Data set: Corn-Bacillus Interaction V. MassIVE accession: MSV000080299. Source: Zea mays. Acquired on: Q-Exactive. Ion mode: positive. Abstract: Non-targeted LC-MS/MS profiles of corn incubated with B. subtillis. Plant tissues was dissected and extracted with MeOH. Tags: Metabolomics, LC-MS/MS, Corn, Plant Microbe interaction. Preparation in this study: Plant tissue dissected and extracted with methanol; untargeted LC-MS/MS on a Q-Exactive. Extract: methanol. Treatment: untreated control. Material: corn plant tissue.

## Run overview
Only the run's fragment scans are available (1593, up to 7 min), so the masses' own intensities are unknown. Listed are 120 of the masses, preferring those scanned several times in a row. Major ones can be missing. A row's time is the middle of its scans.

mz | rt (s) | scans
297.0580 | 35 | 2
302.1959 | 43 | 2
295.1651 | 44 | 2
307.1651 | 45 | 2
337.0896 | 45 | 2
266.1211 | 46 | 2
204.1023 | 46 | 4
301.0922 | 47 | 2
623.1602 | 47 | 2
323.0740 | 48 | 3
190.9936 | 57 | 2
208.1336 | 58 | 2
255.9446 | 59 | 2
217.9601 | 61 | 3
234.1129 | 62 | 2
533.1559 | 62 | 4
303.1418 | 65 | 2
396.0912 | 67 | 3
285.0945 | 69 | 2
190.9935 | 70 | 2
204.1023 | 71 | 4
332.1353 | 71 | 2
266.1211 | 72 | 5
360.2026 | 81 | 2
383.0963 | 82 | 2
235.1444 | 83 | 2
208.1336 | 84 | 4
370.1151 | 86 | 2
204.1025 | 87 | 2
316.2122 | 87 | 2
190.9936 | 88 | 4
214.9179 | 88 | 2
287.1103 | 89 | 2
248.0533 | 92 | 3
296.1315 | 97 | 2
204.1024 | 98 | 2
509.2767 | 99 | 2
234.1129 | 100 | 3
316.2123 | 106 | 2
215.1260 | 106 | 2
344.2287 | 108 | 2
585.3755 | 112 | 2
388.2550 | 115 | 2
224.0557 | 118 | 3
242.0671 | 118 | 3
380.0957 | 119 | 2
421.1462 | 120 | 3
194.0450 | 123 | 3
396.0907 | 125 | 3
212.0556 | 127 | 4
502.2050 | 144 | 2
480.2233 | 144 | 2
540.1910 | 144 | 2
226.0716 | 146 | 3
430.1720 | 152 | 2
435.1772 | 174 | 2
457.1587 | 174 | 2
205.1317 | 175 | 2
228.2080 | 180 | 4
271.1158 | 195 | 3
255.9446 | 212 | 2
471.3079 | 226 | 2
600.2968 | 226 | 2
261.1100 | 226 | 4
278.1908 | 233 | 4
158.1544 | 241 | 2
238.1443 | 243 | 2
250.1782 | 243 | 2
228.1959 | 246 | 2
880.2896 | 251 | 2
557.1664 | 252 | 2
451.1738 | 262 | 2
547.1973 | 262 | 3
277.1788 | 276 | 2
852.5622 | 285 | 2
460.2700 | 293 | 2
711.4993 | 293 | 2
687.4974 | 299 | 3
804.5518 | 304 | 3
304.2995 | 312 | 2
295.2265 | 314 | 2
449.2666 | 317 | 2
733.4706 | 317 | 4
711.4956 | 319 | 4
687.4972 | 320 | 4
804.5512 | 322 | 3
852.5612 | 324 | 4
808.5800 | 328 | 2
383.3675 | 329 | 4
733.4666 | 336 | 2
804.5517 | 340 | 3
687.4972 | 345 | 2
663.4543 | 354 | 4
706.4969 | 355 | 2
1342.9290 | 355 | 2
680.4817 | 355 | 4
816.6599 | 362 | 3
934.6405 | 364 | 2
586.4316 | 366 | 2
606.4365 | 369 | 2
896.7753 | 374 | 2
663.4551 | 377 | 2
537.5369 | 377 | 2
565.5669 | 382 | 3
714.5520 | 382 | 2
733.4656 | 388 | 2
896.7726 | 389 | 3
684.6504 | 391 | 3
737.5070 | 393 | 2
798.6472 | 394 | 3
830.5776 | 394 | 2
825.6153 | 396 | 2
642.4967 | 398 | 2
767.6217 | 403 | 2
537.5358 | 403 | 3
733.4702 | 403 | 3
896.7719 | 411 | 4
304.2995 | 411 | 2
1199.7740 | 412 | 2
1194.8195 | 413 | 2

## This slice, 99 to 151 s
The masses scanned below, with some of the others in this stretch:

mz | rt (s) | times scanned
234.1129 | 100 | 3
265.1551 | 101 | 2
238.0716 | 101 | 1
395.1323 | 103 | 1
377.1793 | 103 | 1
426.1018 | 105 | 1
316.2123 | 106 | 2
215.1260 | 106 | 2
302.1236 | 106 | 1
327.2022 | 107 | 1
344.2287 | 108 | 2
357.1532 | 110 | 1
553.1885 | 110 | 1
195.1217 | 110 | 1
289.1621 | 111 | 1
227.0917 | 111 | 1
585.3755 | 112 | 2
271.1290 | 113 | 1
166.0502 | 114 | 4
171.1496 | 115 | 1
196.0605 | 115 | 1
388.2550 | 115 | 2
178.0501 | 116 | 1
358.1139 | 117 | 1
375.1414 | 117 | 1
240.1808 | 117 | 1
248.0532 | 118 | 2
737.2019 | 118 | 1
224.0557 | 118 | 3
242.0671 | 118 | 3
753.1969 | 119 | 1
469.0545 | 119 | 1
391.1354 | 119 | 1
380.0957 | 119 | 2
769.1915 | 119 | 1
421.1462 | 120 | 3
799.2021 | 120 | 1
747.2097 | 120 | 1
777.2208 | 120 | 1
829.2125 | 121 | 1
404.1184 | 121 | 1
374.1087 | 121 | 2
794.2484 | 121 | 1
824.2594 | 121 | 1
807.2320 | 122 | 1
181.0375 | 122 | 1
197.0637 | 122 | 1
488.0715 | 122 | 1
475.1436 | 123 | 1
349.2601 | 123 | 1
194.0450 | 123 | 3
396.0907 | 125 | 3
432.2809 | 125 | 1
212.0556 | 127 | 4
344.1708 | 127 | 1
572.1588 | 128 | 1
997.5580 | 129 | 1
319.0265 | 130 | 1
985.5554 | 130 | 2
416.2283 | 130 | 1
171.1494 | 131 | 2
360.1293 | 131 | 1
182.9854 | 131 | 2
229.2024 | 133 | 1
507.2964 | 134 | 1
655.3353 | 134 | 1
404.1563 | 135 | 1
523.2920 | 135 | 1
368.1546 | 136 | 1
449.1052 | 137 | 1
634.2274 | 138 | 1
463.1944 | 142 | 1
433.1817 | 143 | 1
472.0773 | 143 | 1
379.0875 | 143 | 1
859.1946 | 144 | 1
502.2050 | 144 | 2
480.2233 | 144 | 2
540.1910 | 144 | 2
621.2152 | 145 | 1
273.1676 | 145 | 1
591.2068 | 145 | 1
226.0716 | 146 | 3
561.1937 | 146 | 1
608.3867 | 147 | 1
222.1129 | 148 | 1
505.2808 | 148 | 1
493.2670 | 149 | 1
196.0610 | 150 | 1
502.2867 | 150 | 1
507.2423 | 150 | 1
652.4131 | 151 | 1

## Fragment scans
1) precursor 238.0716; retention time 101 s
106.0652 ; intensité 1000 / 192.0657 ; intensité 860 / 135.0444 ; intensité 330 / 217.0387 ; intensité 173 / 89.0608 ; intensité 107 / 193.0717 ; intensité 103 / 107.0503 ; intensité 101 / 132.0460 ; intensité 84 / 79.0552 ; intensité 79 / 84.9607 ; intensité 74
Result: [M+H]+ of C11H11NO5, probably 3-[[carboxy(phenyl)methyl]amino]-3-oxopropanoic acid, O=C(O)CC(=O)NC(C(=O)O)c1ccccc1. Estimated probability 0.71.
Peak formulas, by exact mass:
  79.0552: C6H7+ (*c1ccccc1)
  106.0652: C7H8N+
  107.0503: C7H7O+
  135.0444: C8H7O2+ (*C(C(=O)O)c1ccccc1)
  192.0657: C10H10NO3+
Possible structures for C11H11NO5 [M+H]+ (probability):
  3-[[carboxy(phenyl)methyl]amino]-3-oxopropanoic acid, O=C(O)CC(=O)NC(C(=O)O)c1ccccc1, p=0.71
  something else, p=0.29

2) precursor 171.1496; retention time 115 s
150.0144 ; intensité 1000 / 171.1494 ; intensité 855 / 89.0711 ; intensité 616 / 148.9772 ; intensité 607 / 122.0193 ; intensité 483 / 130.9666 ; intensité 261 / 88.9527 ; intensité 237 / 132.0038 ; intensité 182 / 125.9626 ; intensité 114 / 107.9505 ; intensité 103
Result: Tentative composition C9H19N2O+. The call may need more than this one scan. Much of the strong signal is not assigned to this ion.

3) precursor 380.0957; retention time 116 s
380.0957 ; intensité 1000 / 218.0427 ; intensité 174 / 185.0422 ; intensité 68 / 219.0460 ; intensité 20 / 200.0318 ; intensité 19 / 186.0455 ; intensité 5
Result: [M+Na]+ of C15H19NO9; probably HMBOA + O-Hex, COc1ccc2c(c1)OC(OC1OC(CO)C(O)C(O)C1O)C(=O)N2 or a near isomer. Estimated probability 0.70.
Peak formulas, by exact mass:
  185.0422: C6H10NaO5+
  200.0318: C9H7NNaO3+
  218.0427: C9H9NNaO4+
  380.0957: precursor

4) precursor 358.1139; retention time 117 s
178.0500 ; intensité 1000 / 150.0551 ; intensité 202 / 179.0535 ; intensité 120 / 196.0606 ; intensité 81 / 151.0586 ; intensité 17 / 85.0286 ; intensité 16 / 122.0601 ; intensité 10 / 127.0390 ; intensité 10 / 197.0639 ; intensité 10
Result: Comes out with scan 3, and together they fit one molecule, C15H19NO9, as [M+Na]+ there and [M+H]+ here. [M+H]+ of C15H19NO9; probably HMBOA + O-Hex, COc1ccc2c(c1)OC(OC1OC(CO)C(O)C(O)C1O)C(=O)N2 or a near isomer. Estimated probability 0.75.
Peak formulas, by exact mass:
  150.0551: C8H8NO2+
  178.0500: C9H8NO3+
  196.0606: C9H10NO4+

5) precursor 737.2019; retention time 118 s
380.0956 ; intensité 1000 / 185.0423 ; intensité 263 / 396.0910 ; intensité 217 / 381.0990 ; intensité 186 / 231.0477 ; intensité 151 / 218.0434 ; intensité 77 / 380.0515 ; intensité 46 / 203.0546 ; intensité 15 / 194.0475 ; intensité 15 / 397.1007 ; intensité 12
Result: Elutes with scan 3, and together they fit one molecule, C15H19NO9, as [M+Na]+ there and [2M+Na]+ here. That would make the ion C30H38N2NaO18+.
Peak formulas, by exact mass:
  185.0423: C6H10NaO5+
  218.0434: C9H9NNaO4+

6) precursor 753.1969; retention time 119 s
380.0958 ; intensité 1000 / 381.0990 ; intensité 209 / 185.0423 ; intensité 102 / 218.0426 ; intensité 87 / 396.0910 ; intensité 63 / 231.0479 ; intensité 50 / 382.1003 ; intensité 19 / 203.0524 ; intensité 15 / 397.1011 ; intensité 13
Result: Candidate ion formulas, none certain: C35H38NaO17+, score 0.16.

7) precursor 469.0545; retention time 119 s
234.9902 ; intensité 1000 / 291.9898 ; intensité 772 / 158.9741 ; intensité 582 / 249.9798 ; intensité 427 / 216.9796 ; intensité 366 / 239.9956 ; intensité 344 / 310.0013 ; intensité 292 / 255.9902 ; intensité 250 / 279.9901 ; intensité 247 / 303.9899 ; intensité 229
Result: Reads as metal adduct ion. Estimated probability 0.52.

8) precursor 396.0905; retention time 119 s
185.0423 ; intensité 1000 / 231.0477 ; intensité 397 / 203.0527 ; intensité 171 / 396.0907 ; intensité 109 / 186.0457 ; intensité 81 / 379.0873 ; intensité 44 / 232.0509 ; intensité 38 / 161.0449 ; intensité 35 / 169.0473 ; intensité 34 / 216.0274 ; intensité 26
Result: [M+Na]+ of C15H19NO10; probably DIMBOA + O-Hex, COc1ccc2c(c1)OC(OC1OC(CO)C(O)C(O)C1O)C(=O)N2O or a near isomer. Estimated probability 0.86.
Peak formulas, by exact mass:
  185.0423: C6H10NaO5+
  203.0527: C6H12NaO6+
  231.0477: C7H12NaO7+
  396.0907: precursor

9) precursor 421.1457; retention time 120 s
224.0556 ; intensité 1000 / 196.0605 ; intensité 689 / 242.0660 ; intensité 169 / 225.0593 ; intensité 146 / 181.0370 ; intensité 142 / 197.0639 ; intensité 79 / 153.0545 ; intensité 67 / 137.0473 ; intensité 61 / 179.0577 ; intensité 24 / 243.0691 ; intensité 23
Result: [M+NH4]+ of C16H21NO11; probably COc1ccc2c(c1OC)OC(OC1OC(CO)C(O)C(O)C1O)C(=O)N2O or a near isomer. Estimated probability 0.72.
Peak formulas, by exact mass:
  153.0545: C8H9O3+
  181.0370: C8H7NO4+•
  196.0605: C9H10NO4+
  224.0556: C10H10NO5+
  242.0660: C10H12NO6+

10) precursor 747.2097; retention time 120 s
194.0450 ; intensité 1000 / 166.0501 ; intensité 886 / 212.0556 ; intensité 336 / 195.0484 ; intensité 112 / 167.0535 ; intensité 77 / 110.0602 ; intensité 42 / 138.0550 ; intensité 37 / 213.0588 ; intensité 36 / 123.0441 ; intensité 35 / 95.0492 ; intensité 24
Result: Tentative composition C30H39N2O20+. Estimated probability 0.88.
Peak formulas, by exact mass:
  110.0602: C6H8NO+
  166.0501: C8H8NO3+
  194.0450: C9H8NO4+
  212.0556: C9H10NO5+

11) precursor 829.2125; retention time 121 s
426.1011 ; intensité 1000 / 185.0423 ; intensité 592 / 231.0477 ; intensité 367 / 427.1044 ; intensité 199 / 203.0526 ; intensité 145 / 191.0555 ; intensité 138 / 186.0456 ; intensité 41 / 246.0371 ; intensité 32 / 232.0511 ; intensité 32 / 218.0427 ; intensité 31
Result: Appears at about the same time as scan 9, and the two masses fit one molecule, C16H21NO11, as [M+NH4]+ there and [2M+Na]+ here. So this ion is probably C32H42N2NaO22+.
Peak formulas, by exact mass:
  185.0423: C6H10NaO5+
  191.0555: C7H11O6+

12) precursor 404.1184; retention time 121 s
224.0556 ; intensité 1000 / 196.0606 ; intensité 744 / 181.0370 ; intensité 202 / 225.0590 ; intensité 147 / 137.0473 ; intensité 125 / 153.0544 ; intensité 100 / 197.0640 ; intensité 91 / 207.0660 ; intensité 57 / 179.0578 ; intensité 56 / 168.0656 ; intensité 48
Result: Comes out with scan 9, and the two masses fit one molecule, C16H21NO11, as [M+NH4]+ there and [M+H]+ here. [M+H]+ of C16H21NO11; a weak lead is COc1ccc2c(c1OC)OC(OC1OC(CO)C(O)C(O)C1O)C(=O)N2O or something close to it. Estimated probability 0.58. Class: Organooxygen compounds.
Peak formulas, by exact mass:
  137.0473: C7H7NO2+•
  153.0544: C8H9O3+
  168.0656: C8H10NO3+
  181.0370: C8H7NO4+•
  196.0606: C9H10NO4+
  207.0660: C11H11O4+
  224.0556: C10H10NO5+

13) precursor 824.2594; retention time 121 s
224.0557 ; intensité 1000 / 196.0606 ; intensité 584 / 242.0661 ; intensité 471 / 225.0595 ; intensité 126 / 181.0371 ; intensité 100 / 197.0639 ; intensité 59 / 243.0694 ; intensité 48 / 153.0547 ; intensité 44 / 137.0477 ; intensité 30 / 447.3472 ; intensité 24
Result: Elutes with scan 9, and the two masses fit one molecule, C16H21NO11, as [M+NH4]+ there and [2M+NH4]+ here. That would make the ion C32H46N3O22+.
Peak formulas, by exact mass:
  153.0547: C8H9O3+
  181.0371: C8H7NO4+•
  196.0606: C9H10NO4+
  224.0557: C10H10NO5+
  242.0661: C10H12NO6+

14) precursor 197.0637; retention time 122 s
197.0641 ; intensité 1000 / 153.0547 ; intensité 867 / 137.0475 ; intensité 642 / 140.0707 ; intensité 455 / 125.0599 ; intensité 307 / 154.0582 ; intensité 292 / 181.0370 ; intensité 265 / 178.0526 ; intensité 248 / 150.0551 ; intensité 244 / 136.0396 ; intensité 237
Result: C9H10NO4+; most likely C9H9NO4 as [M+H]+. No structure assigned. What was isolated is the M+1 isotope of that ion. Estimated probability 0.89.

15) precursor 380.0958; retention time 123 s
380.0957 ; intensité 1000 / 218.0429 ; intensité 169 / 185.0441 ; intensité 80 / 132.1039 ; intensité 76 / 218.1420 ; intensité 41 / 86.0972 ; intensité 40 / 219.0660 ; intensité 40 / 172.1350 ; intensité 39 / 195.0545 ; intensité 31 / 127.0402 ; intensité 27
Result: Tentative composition C15H19NNaO9+. A better scan would help confirm this. Estimated probability 0.81.
Peak formulas, by exact mass:
  86.0972: C5H12N+
  127.0402: C6H7O3+
  185.0441: C8H9O5+
  218.0429: C9H9NNaO4+
  219.0660: C12H11O4+
  380.0957: precursor

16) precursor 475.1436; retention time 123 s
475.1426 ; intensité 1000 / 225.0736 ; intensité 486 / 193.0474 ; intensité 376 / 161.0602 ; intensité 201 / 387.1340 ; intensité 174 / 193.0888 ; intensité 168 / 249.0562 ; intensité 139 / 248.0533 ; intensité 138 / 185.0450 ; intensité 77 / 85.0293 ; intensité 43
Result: C18H28NaO13+; most likely C18H28O13 as [M+Na]+. No structure assigned. A better scan would help confirm this. Estimated probability 0.90.
Peak formulas, by exact mass:
  85.0293: C4H5O2+
  161.0602: C10H9O2+
  185.0450: C8H9O5+
  193.0474: C8H10NaO4+
  225.0736: C9H14NaO5+
  248.0533: C9H12O8+•
  249.0562: C16H9O3+
  475.1426: precursor

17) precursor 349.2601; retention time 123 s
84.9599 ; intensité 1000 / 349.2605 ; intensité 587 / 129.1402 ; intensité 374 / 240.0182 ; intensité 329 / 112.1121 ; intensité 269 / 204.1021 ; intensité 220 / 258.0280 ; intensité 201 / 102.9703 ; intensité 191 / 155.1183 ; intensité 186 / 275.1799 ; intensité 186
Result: Small ions: 112.1121 C7H14N+.

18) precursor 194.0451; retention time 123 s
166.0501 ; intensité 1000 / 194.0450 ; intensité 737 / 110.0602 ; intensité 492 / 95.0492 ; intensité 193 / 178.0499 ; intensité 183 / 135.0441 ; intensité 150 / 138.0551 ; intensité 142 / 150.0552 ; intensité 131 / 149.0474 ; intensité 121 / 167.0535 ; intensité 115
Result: Ion formula C9H8NO4+; adduct and structure open. Estimated probability 1.00.
Peak formulas, by exact mass:
  95.0492: C6H7O+
  110.0602: C6H8NO+
  135.0441: C8H7O2+
  138.0551: C7H8NO2+
  149.0474: C8H7NO2+•
  150.0552: C8H8NO2+
  166.0501: C8H8NO3+
  194.0450: precursor

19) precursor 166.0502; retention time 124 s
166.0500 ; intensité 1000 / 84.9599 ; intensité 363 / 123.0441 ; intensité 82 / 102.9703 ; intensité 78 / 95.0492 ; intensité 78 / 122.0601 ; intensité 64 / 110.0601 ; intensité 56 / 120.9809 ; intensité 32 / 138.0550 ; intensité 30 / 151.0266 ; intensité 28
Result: Ion formula C8H8NO3+; adduct and structure open. Possibly formed in the source.

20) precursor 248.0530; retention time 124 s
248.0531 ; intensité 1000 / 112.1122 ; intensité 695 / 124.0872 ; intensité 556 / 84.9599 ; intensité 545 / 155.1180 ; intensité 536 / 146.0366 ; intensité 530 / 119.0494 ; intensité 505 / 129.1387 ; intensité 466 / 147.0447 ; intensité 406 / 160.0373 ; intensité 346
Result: Tentative composition C10H11NNaO5+. A better scan would help confirm this. Much of the strong signal is not assigned to this ion.

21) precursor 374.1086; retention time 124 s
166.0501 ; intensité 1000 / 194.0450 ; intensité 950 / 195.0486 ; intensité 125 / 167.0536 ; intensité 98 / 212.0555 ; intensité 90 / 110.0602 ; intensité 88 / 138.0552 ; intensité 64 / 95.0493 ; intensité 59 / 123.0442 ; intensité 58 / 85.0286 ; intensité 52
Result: Elutes with scan 8, and the two masses fit one molecule, C15H19NO10, as [M+Na]+ there and [M+H]+ here. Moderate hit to DIMBOA + O-Hex, O(C1Oc2cc(OC)ccc2N(O)C1=O)C1OC(CO)C(O)C(O)C1O; C15H19NO10 as [M+H]+. The formula is firmer than the structure.
Peak formulas, by exact mass:
  85.0286: C4H5O2+
  95.0493: C6H7O+
  110.0602: C6H8NO+
  138.0552: C7H8NO2+
  166.0501: C8H8NO3+
  194.0450: C9H8NO4+
  212.0555: C9H10NO5+

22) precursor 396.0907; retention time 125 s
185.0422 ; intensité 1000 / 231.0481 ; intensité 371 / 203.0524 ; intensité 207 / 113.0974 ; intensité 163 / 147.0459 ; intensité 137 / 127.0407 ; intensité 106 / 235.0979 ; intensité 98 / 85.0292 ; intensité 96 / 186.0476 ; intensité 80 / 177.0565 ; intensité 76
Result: [M+Na]+ of C15H19NO10; a weak lead is DIMBOA + O-Hex, COc1ccc2c(c1)OC(OC1OC(CO)C(O)C(O)C1O)C(=O)N2O or something close to it. A better scan would help confirm this. Estimated probability 0.60.
Peak formulas, by exact mass:
  85.0292: C4H5O2+
  185.0422: C6H10NaO5+
  203.0524: C6H12NaO6+
  231.0481: C7H12NaO7+
  235.0979: C13H15O4+

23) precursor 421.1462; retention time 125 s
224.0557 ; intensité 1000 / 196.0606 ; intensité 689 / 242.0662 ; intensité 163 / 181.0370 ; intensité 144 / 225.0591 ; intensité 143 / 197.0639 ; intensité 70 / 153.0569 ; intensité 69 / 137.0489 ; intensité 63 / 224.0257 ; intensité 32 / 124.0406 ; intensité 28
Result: [M+NH4]+ of C16H21NO11; probably COc1ccc2c(c1OC)OC(OC1OC(CO)C(O)C(O)C1O)C(=O)N2O or a near isomer. Estimated probability 0.72.
Peak formulas, by exact mass:
  181.0370: C8H7NO4+•
  196.0606: C9H10NO4+
  224.0557: C10H10NO5+
  242.0662: C10H12NO6+

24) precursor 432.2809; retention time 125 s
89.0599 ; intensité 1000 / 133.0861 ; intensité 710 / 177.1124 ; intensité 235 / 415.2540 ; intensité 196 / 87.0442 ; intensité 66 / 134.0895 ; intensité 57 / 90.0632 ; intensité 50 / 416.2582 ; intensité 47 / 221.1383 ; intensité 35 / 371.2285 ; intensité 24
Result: [M+NH4]+ of C18H38O10, probably Nonaethylene glycol, OCCOCCOCCOCCOCCOCCOCCOCCOCCO. Estimated probability 0.88. Class: Organooxygen compounds.
Peak formulas, by exact mass:
  87.0442: C4H7O2+
  89.0599: C4H9O2+ (*CCOCCO)
  133.0861: C6H13O3+ (*CCOCCOCCO)
  177.1124: C8H17O4+ (*CCOCCOCCOCCO)
  415.2540: C18H39O10+
Possible structures for C18H38O10 [M+NH4]+ (probability):
  Nonaethylene glycol, OCCOCCOCCOCCOCCOCCOCCOCCOCCO, p=0.88
  something else, p=0.12

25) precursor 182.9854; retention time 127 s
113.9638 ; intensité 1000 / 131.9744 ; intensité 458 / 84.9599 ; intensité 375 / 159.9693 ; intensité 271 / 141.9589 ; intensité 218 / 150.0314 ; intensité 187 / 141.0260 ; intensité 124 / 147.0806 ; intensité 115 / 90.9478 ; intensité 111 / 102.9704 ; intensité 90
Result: Reads as inorganic or metal-containing ion. Estimated probability 0.80.

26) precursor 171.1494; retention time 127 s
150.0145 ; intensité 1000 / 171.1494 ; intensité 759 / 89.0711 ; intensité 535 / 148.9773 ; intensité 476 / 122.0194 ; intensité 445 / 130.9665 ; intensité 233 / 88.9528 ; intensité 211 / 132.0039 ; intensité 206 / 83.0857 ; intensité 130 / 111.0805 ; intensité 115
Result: Tentative composition C9H19N2O+. The call may need more than this one scan. Much of the strong signal is not assigned to this ion.

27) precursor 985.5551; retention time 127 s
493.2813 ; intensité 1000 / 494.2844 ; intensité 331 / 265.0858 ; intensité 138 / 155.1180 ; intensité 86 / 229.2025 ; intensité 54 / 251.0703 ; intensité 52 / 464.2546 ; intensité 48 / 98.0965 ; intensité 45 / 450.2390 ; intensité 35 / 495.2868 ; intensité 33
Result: Tentative composition C56H73N8O8+. Estimated probability 0.62.
Peak formulas, by exact mass:
  98.0965: C6H12N+
  155.1180: C8H15N2O+
  229.2025: C11H25N4O+
  251.0703: C16H11O3+

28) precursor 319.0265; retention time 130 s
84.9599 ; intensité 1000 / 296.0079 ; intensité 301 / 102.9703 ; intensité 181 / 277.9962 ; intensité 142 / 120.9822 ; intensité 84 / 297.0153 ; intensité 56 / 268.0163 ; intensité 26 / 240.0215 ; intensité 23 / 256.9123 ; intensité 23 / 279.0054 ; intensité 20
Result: Reads as calcium adduct ion (CaC12H11N2O6+). Estimated probability 0.58.

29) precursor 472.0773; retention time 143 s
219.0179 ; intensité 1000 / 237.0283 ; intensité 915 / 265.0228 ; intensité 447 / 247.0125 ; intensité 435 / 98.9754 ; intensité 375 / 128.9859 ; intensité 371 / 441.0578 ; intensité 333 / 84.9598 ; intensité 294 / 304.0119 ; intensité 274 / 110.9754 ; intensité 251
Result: Reads as metal adduct ion. Estimated probability 0.78.

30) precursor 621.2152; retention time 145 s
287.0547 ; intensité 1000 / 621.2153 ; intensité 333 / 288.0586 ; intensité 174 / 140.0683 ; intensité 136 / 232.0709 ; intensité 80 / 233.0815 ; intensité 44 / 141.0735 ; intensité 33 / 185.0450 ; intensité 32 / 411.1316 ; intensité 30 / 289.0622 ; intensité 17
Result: C28H38NaO14+; most likely C28H38O14 as [M+Na]+. No structure assigned. Estimated probability 0.99.
Peak formulas, by exact mass:
  233.0815: C13H13O4+
  621.2153: precursor
Possible structures for C28H38O14 [M+Na]+ (probability):
  COc1cc(C(O)C(COC2OC(CO)C(O)C(O)C2O)Oc2c(OC)cc(CC=CO)cc2OC)cc(OC)c1O, p=0.10
  COc1cc(C(OC2OC(CO)C(O)C(O)C2O)C(CO)Oc2c(OC)cc(C=CCO)cc2OC)cc(OC)c1O, p=0.09
  COc1cc(C=CCO)cc(OC)c1OC(CO)C(O)c1cc(OC)c(OC2OC(CO)C(O)C(O)C2O)c(OC)c1, p=0.04
  something else, p=0.77

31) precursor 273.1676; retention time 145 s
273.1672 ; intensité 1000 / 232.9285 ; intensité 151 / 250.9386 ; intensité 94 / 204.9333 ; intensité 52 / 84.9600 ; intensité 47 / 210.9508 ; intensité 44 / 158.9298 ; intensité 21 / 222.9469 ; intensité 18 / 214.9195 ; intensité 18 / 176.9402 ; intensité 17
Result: Reads as inorganic or metal-containing ion. Estimated probability 0.80.

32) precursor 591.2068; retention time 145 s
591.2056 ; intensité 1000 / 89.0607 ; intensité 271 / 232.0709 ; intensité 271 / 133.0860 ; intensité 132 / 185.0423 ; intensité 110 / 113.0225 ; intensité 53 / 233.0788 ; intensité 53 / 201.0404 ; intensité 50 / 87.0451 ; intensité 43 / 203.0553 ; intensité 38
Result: C27H36NaO13+; most likely C27H36O13 as [M+Na]+. No structure assigned. Estimated probability 0.97.
Peak formulas, by exact mass:
  87.0451: C4H7O2+
  89.0607: C4H9O2+
  113.0225: C5H5O3+
  133.0860: C6H13O3+
  185.0423: C6H10NaO5+
  201.0404: C8H9O6+
  203.0553: C8H11O6+
  232.0709: C11H13NaO4+•
  233.0788: C11H14NaO4+
  591.2056: precursor
Possible structures for C27H36O13 [M+Na]+ (probability):
  Citrusin B, COc1cc(C(O)C(CO)Oc2c(OC)cc(C=CCO)cc2OC)ccc1OC1OC(CO)C(O)C(O)C1O, p=0.06
  COc1cc(C(O)C(COC2OC(CO)C(O)C(O)C2O)Oc2c(OC)cc(C=CCO)cc2OC)ccc1O, p=0.05
  Guaiacylglycerol beta-sinapyl ether 7-O-glucoside, COc1cc(C(OC2OC(CO)C(O)C(O)C2O)C(CO)Oc2c(OC)cc(C=CCO)cc2OC)ccc1O, p=0.05
  something else, p=0.84

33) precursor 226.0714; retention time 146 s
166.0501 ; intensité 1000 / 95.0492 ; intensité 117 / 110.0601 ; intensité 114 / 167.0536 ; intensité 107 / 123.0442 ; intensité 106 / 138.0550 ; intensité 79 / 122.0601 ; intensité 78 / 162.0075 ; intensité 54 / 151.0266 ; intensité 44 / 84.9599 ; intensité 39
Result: [M+H]+ of C10H11NO5; best candidate, uncertain: HDMBOA, COc1ccc2c(c1)OC(O)C(=O)N2OC. Estimated probability 0.66.
Peak formulas, by exact mass:
  95.0492: C6H7O+
  110.0601: C6H8NO+
  122.0601: C7H8NO+
  123.0442: C7H7O2+
  138.0550: C7H8NO2+
  166.0501: C8H8NO3+
Possible structures for C10H11NO5 [M+H]+ (probability):
  HDMBOA, COc1ccc2c(c1)OC(O)C(=O)N2OC, p=0.66
  4-hydroxy-2,7-dimethoxy-1,4-benzoxazin-3-one, COc1ccc2c(c1)OC(OC)C(=O)N2O, p=0.04
  COC(=O)C(=O)Nc1cc(OC)ccc1O (in silico), p=0.03
  something else, p=0.27

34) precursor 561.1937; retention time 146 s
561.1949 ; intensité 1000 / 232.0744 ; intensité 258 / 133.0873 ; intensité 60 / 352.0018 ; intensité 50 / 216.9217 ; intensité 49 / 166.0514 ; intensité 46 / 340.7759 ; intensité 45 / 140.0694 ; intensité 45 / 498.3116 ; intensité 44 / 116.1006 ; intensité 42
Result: Ion formula C26H34NaO12+; adduct and structure open. A better scan would help confirm this.

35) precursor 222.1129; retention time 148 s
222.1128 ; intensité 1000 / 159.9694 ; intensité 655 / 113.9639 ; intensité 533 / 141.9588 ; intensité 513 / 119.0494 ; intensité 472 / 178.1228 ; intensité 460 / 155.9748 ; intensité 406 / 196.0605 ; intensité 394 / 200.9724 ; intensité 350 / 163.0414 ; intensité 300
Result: Ion formula C12H16NO3+; adduct and structure open. A better scan would help confirm this. Much of the strong signal is not assigned to this ion.

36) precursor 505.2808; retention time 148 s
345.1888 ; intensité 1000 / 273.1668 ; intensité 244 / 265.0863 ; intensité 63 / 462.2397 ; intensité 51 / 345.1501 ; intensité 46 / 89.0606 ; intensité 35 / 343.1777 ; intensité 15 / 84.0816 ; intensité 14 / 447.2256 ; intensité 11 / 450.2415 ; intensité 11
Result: Tentative composition C29H37N4O4+. A better scan would help confirm this.

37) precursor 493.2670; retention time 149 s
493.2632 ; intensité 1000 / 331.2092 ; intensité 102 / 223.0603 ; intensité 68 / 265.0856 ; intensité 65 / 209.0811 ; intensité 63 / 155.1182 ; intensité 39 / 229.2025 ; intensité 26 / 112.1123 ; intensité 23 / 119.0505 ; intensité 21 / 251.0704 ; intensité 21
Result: Small ions: 112.1123 C7H14N+.

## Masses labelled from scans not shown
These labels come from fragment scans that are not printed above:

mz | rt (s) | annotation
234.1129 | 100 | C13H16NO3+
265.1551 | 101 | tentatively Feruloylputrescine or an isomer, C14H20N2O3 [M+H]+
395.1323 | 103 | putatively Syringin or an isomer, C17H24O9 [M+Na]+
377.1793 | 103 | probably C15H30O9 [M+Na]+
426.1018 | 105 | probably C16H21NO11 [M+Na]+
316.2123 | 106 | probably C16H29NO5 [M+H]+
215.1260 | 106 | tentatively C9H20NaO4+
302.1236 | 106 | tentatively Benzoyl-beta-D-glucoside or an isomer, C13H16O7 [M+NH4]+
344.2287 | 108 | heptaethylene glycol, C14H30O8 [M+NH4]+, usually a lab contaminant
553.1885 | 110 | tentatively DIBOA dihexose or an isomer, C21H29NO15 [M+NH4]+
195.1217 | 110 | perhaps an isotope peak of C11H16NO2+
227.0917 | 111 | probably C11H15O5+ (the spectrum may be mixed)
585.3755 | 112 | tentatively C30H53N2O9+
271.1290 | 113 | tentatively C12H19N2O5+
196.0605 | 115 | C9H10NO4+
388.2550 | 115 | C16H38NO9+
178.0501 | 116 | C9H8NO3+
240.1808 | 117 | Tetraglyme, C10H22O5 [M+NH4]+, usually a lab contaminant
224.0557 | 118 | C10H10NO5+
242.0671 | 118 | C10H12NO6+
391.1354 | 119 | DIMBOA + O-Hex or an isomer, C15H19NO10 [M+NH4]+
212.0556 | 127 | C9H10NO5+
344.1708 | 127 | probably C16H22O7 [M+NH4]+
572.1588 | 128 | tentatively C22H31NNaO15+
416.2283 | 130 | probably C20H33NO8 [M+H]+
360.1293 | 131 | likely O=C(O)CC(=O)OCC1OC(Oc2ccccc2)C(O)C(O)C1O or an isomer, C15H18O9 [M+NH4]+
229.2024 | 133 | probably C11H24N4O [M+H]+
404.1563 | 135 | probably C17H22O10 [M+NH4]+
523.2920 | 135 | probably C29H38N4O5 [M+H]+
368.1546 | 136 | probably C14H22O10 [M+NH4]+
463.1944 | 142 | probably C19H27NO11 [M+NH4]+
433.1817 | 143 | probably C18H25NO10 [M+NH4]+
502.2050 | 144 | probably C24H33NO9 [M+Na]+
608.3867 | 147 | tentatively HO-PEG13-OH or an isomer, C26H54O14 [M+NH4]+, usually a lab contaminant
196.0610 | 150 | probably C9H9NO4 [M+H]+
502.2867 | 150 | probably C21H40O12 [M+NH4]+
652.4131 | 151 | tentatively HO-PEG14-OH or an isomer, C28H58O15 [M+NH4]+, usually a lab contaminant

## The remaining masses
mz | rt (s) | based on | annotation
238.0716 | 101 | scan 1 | likely 3-[[carboxy(phenyl)methyl]amino]-3-oxopropanoic acid, C11H11NO5 [M+H]+
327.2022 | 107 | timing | probably [M+H]+ of the molecule that gives 344.2287 (heptaethylene glycol), usually a lab contaminant
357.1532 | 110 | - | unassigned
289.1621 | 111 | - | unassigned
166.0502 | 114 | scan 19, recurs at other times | probably C8H8NO3+ (perhaps background, or a peak's tail)
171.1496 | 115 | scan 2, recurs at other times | tentatively C9H19N2O+ (the spectrum may be mixed) (perhaps background, or a peak's tail)
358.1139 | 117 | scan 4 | likely HMBOA + O-Hex or an isomer, C15H19NO9 [M+H]+
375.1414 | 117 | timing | probably [M+NH4]+ of the molecule that gives 358.1139 (likely HMBOA + O-Hex or an isomer)
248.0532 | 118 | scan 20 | tentatively C10H11NNaO5+ (the spectrum may be mixed)
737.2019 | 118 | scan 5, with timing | probably [2M+Na]+ of the molecule that gives 358.1139 (likely HMBOA + O-Hex or an isomer)
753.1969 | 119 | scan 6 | unassigned
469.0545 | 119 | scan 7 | probably a metal adduct ion
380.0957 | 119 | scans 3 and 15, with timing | probably [M+Na]+ of the molecule that gives 358.1139 (likely HMBOA + O-Hex or an isomer)
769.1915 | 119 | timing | probably [2M+Na]+ of the molecule that gives 391.1354 (DIMBOA + O-Hex or an isomer)
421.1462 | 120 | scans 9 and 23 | likely COc1ccc2c(c1OC)OC(OC1OC(CO)C(O)C(O)C1O)C(=O)N2O or an isomer, C16H21NO11 [M+NH4]+
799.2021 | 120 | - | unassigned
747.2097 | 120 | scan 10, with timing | probably [2M+H]+ of the molecule that gives 391.1354 (DIMBOA + O-Hex or an isomer)
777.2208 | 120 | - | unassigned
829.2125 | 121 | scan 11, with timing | probably [2M+Na]+ of the molecule that gives 421.1462 (C16H21NO11)
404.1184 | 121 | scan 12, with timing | probably [M+H]+ of the molecule that gives 421.1462 (C16H21NO11)
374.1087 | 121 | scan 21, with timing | probably [M+H]+ of the molecule that gives 396.0907 (likely DIMBOA + O-Hex or an isomer)
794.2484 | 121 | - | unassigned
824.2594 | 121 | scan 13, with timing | probably [2M+NH4]+ of the molecule that gives 421.1462 (C16H21NO11)
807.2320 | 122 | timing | probably [2M+H]+ of the molecule that gives 421.1462 (C16H21NO11)
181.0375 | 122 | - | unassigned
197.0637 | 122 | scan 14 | perhaps an isotope peak of C9H10NO4+
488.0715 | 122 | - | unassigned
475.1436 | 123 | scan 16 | probably C18H28O13 [M+Na]+
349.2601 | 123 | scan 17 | unassigned
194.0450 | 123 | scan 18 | C9H8NO4+
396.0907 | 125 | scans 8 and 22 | likely DIMBOA + O-Hex or an isomer, C15H19NO10 [M+Na]+
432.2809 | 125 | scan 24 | likely Nonaethylene glycol, C18H38O10 [M+NH4]+, usually a lab contaminant
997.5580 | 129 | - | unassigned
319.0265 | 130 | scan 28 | probably a calcium adduct ion
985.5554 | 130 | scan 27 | tentatively C56H73N8O8+
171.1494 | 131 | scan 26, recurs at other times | tentatively C9H19N2O+ (the spectrum may be mixed) (perhaps background, or a peak's tail)
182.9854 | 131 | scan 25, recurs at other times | probably an inorganic or metal-containing ion (perhaps background, or a peak's tail)
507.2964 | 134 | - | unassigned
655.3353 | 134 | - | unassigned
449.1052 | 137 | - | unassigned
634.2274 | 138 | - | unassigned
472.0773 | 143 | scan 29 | probably a metal adduct ion
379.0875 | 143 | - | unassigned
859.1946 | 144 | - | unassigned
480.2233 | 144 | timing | probably [M+H]+ of the molecule that gives 502.2050 (C24H33NO9)
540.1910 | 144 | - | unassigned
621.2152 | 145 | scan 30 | probably C28H38O14 [M+Na]+
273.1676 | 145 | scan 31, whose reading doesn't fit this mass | unassigned
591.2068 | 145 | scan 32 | probably C27H36O13 [M+Na]+
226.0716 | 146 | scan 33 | tentatively HDMBOA, C10H11NO5 [M+H]+
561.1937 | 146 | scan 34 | probably C26H34NaO12+
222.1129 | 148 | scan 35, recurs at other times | probably C12H16NO3+ (the spectrum may be mixed) (perhaps background, or a peak's tail)
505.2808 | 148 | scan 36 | tentatively C29H37N4O4+
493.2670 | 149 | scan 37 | unassigned
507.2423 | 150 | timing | probably [M+Na]+ of the molecule that gives 502.2867 (C21H40O12)

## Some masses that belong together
- At 108 s, 2 masses probably come from one molecule, heptaethylene glycol (C14H30O8), usually a lab contaminant: 344.2287 [M+NH4]+ and 327.2022 [M+H]+.
- At 117 s, 4 masses probably come from one molecule, likely HMBOA + O-Hex or an isomer (C15H19NO9): 358.1139 [M+H]+, 380.0957 [M+Na]+, 375.1414 [M+NH4]+ and 737.2019 [2M+Na]+.
- At 119 s, 3 masses probably come from one molecule, DIMBOA + O-Hex or an isomer (C15H19NO10): 391.1354 [M+NH4]+, 747.2097 [2M+H]+ and 769.1915 [2M+Na]+.
- At 120 s, 5 masses probably come from one molecule, likely COc1ccc2c(c1OC)OC(OC1OC(CO)C(O)C(O)C1O)C(=O)N2O or an isomer (C16H21NO11): 421.1462 [M+NH4]+, 404.1184 [M+H]+, 807.2320 [2M+H]+, 829.2125 [2M+Na]+ and 824.2594 [2M+NH4]+.
- At 125 s, 2 masses probably come from one molecule, likely DIMBOA + O-Hex or an isomer (C15H19NO10): 396.0907 [M+Na]+ and 374.1087 [M+H]+.
- At 144 s, 2 masses probably come from one molecule, C24H33NO9: 502.2050 [M+Na]+ and 480.2233 [M+H]+.
- At 150 s, 2 masses probably come from one molecule, C21H40O12: 502.2867 [M+NH4]+ and 507.2423 [M+Na]+.